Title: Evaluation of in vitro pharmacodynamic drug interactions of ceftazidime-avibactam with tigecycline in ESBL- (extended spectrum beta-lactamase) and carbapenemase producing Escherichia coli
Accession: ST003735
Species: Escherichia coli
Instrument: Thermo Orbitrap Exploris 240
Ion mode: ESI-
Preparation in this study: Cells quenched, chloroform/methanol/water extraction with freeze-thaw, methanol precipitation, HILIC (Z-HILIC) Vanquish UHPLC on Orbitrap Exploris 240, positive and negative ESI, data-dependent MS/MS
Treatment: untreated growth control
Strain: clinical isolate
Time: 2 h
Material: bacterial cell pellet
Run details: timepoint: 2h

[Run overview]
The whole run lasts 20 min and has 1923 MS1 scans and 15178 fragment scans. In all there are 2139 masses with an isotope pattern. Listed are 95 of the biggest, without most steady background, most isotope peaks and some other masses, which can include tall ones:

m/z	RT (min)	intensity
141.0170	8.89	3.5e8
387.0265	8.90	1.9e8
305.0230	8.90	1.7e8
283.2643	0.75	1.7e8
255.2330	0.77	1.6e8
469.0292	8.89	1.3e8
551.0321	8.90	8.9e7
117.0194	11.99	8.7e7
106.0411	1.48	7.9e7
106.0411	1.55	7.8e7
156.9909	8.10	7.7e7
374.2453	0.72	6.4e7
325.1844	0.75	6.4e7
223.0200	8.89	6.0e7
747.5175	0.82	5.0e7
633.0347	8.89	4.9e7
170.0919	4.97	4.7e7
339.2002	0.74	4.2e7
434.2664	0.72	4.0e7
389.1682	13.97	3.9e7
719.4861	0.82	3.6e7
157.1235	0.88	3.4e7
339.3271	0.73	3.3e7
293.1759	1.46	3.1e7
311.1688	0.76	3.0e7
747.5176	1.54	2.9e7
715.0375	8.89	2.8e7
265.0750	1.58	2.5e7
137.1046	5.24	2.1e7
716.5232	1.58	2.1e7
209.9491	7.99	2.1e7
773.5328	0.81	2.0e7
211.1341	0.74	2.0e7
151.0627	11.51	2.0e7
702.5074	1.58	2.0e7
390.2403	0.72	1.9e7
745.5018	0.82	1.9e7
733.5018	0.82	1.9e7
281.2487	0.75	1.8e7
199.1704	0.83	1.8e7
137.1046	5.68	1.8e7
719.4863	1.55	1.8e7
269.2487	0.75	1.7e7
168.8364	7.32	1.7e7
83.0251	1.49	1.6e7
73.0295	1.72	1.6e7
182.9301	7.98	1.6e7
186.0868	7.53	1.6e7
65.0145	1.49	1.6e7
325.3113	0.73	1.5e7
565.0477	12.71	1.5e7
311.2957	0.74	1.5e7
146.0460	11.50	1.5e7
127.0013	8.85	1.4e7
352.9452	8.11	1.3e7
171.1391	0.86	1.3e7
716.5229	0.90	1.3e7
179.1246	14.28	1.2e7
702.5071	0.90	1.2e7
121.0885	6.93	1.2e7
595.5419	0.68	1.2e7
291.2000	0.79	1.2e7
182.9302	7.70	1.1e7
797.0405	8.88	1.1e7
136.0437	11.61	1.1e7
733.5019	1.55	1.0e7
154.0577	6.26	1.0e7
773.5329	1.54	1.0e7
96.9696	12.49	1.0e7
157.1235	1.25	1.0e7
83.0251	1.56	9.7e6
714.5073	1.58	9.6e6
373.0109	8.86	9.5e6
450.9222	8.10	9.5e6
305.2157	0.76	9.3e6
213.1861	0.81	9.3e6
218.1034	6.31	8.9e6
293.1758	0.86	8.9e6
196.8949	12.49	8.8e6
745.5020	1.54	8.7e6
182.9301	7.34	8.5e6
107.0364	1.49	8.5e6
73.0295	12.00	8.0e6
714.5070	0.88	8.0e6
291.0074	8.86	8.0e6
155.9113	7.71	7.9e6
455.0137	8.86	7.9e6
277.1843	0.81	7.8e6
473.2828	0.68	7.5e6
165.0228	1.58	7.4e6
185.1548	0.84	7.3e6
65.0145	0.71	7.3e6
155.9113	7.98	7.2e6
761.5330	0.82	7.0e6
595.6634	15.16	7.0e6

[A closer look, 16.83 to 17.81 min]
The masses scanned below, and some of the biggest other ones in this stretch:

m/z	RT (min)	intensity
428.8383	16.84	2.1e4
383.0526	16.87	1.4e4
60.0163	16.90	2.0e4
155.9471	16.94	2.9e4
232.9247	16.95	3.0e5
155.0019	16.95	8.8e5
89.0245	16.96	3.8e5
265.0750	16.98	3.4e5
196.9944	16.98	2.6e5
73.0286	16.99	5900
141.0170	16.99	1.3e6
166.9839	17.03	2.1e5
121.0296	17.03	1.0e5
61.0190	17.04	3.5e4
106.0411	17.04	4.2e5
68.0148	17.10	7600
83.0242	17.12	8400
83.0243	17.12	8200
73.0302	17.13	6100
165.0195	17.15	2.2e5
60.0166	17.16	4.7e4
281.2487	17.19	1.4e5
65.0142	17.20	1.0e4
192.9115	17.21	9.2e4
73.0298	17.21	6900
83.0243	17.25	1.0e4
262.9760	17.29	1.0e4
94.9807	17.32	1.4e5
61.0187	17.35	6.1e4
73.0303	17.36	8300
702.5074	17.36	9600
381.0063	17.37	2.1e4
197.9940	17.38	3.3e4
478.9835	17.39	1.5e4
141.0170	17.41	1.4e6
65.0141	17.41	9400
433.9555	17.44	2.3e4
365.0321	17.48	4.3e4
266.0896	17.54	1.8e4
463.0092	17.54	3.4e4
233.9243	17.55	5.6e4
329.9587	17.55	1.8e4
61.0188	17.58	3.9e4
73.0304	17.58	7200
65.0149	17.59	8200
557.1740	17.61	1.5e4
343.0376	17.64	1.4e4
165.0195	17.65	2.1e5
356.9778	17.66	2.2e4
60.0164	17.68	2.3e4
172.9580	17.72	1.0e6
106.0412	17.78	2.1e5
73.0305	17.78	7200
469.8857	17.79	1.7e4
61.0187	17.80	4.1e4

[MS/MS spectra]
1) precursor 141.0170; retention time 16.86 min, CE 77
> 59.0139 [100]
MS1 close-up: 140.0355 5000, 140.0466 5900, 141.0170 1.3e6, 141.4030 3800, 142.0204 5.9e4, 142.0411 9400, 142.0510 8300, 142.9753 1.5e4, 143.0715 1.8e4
Ion formula probably C4H6NaO4-. Another ion of the same compound would help confirm this.

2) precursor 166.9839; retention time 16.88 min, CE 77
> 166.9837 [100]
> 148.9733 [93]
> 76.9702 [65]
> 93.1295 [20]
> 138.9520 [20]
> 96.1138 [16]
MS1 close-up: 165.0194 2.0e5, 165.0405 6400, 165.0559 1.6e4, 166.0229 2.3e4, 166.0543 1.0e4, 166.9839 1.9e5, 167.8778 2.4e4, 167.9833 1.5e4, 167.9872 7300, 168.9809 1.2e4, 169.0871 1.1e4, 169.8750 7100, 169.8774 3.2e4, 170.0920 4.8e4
Likely inorganic or metal-containing ion.

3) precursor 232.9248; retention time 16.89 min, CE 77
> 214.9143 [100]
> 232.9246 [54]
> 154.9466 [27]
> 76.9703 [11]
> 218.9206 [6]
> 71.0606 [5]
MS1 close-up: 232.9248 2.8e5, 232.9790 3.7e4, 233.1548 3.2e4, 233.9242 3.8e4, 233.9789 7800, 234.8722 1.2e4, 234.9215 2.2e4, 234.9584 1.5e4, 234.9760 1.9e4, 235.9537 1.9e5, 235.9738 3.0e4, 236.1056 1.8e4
Likely inorganic or metal-containing ion.

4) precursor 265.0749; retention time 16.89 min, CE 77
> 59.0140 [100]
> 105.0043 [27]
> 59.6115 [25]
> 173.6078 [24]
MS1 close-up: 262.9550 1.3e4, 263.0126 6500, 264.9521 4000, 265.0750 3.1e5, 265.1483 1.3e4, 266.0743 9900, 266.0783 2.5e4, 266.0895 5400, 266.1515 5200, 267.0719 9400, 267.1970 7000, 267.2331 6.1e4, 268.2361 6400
Ion formula probably C10H17O6S-. A better scan would help confirm this.

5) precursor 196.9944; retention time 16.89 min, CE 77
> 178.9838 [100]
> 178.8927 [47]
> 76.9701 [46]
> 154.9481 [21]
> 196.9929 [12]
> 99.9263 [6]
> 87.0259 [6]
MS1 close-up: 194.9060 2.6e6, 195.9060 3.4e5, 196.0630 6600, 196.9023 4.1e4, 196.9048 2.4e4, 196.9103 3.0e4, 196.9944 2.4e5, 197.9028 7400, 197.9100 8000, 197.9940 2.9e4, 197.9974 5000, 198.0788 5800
Likely inorganic or metal-containing ion.

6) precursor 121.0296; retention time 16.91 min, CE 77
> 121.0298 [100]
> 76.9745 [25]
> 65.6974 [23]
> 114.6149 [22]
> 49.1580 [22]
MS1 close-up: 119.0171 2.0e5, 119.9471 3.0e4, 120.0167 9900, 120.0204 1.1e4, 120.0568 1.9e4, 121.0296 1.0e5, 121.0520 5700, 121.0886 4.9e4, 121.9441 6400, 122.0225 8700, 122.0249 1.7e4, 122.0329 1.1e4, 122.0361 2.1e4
Composition C7H5O2-; not identified further. A better scan would help confirm this.

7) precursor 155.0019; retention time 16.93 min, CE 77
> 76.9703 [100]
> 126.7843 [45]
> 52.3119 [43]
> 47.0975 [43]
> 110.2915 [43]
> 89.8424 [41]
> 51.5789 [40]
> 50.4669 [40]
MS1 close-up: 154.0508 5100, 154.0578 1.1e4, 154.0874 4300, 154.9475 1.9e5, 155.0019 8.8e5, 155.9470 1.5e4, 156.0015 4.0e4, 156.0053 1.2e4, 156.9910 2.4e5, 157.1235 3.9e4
Ion formula probably C3H7O5S-. A better scan would help confirm this.

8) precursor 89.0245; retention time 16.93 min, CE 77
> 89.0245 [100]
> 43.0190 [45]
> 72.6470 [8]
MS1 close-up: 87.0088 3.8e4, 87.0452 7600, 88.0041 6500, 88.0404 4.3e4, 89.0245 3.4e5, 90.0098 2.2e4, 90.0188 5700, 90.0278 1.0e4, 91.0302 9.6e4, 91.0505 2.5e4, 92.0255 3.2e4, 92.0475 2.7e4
Composition C3H5O3-; not identified further. A better scan would help confirm this.

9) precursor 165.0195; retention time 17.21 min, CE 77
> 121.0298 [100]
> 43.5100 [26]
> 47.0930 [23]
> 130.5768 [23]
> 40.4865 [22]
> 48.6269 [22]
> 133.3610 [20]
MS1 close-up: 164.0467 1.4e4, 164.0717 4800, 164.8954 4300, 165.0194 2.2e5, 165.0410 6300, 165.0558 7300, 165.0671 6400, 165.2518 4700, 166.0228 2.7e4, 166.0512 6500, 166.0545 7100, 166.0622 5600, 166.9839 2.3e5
Composition C8H5O4-; not identified further. A better scan would help confirm this. Some main peaks are unassigned, so the spectrum may be mixed.

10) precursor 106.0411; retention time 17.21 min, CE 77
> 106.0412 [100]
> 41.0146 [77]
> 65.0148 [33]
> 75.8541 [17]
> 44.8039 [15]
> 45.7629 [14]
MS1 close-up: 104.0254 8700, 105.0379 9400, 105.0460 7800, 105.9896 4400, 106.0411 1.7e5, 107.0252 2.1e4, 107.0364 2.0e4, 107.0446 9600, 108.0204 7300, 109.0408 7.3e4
Ion C5H4N3-, likely [M-H]- of C5H5N3; structure open.
Chance of each structure for C5H5N3 [M-H]-:
  5-ethynyl-1H-imidazol-2-amine, C#Cc1cnc(N)[nH]1 10%
  CC(CC#N)=NC#N (in silico) 4%
  none of these 86%

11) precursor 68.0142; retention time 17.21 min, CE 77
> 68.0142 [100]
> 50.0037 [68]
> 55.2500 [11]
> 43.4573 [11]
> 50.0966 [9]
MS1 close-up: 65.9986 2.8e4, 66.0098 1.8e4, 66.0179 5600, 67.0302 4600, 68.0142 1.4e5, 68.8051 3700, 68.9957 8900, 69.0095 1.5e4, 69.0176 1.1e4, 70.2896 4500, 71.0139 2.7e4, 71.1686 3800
Ion C3H2NO-, likely [M-H]- of C3H3NO; structure open. A better scan would help confirm this.

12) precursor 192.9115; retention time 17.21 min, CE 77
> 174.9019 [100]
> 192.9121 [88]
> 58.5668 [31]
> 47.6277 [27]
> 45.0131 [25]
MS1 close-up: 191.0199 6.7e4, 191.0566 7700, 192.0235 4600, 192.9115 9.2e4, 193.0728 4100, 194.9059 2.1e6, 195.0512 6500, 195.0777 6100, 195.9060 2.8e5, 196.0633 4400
Likely inorganic or metal-containing ion. A better scan would help confirm this.

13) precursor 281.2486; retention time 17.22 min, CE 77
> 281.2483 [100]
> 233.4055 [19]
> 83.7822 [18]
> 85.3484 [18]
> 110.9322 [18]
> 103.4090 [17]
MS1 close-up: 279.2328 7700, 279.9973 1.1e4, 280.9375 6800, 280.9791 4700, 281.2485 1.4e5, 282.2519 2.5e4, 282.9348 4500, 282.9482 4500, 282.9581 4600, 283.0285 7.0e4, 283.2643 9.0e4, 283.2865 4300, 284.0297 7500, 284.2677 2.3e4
Composition C18H33O2-; not identified further. A better scan would help confirm this.

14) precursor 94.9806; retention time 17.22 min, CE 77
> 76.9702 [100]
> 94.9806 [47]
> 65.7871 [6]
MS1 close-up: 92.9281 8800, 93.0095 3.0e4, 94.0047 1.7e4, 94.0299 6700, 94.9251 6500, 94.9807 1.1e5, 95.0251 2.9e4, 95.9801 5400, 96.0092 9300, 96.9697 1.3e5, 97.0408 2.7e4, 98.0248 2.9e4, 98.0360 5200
Composition CH3O3S-; not identified further. A better scan would help confirm this.
Chance of each structure for CH4O3S [M-H]-:
  Methanesulfonic acid, CS(=O)(=O)O 23%
  C=S(=O)(O)O 4%
  none of these 73%

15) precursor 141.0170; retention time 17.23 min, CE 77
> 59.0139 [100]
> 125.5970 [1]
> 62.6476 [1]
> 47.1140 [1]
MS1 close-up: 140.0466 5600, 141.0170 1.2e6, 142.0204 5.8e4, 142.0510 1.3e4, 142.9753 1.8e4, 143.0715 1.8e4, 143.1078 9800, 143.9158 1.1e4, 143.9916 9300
Composition C4H6NaO4-; not identified further. Another ion of the same compound would help confirm this.

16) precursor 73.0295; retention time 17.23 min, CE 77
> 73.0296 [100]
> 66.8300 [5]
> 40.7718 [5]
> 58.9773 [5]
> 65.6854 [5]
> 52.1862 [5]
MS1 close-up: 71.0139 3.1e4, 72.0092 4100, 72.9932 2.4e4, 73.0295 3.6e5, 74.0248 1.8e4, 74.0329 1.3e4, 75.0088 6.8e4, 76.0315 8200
Composition C3H5O2-; not identified further. A better scan would help confirm this.

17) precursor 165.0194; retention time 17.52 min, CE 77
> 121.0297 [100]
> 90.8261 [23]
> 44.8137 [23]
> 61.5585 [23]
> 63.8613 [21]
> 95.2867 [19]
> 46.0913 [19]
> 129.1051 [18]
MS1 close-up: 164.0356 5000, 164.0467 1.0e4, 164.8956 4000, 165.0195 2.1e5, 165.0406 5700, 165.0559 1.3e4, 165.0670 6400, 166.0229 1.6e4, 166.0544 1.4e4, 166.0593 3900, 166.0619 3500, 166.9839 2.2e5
Ion formula probably C8H5O4-. Some main peaks are unassigned, so the spectrum may be mixed.

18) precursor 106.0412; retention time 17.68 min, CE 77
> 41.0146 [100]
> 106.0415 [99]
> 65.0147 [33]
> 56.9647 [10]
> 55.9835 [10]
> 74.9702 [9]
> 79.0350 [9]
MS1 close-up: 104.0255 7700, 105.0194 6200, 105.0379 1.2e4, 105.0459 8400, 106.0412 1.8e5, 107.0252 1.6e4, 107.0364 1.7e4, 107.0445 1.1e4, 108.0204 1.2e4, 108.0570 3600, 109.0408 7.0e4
Ion C5H4N3-, likely [M-H]- of C5H5N3; structure open.

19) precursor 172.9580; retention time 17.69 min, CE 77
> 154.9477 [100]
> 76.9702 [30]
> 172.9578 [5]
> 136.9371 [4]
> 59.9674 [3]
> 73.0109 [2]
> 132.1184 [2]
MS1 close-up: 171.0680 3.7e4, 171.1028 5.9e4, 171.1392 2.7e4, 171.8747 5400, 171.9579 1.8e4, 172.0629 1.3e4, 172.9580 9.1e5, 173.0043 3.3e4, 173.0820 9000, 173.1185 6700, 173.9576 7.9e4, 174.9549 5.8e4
Ion formula probably C2H5O5S2-. Another ion of the same compound would help confirm this.

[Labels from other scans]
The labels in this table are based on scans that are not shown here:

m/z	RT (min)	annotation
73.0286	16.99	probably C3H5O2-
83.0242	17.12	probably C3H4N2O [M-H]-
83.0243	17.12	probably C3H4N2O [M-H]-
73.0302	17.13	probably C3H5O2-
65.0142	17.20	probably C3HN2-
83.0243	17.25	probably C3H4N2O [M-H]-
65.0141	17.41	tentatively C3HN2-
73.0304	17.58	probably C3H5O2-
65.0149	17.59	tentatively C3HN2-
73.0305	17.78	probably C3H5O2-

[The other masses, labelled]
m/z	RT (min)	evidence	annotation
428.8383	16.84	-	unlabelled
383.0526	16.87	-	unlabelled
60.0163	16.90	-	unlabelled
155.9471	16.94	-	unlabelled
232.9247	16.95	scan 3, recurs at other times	probably an inorganic or metal-containing ion (perhaps background, or a peak's tail)
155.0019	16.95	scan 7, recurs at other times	tentatively C3H7O5S- (perhaps background, or a peak's tail)
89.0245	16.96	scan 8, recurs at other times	probably C3H5O3- (perhaps background, or a peak's tail)
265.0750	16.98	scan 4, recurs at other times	tentatively C10H17O6S- (perhaps background, or a peak's tail)
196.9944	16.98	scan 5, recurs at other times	probably an inorganic or metal-containing ion (perhaps background, or a peak's tail)
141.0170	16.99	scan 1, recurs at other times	tentatively C4H6NaO4- (perhaps background, or a peak's tail)
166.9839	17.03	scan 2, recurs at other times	probably an inorganic or metal-containing ion (perhaps background, or a peak's tail)
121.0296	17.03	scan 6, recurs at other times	probably C7H5O2- (perhaps background, or a peak's tail)
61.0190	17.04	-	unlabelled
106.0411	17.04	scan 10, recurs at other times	probably C5H5N3 [M-H]- (perhaps background, or a peak's tail)
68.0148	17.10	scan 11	probably C3H3NO [M-H]-
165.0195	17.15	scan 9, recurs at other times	probably C8H5O4- (the spectrum may be mixed) (perhaps background, or a peak's tail)
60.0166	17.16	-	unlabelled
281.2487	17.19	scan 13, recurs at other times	probably C18H33O2- (perhaps background, or a peak's tail)
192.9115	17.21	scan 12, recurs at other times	probably an inorganic or metal-containing ion (perhaps background, or a peak's tail)
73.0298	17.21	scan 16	probably C3H5O2-
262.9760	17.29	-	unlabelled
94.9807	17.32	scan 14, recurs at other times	probably CH3O3S- (perhaps background, or a peak's tail)
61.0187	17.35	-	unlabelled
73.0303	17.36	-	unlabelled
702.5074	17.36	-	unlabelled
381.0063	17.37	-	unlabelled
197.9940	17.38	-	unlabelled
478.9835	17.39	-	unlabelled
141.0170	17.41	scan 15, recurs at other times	probably C4H6NaO4- (perhaps background, or a peak's tail)
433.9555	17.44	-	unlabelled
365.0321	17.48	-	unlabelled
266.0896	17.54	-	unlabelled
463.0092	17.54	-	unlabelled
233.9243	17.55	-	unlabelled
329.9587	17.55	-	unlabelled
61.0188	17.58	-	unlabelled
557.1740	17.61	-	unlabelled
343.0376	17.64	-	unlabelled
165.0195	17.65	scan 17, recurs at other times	tentatively C8H5O4- (the spectrum may be mixed) (perhaps background, or a peak's tail)
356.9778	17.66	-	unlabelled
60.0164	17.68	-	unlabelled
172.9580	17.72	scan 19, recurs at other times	tentatively C2H5O5S2- (perhaps background, or a peak's tail)
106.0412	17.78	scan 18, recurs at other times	probably C5H5N3 [M-H]- (perhaps background, or a peak's tail)
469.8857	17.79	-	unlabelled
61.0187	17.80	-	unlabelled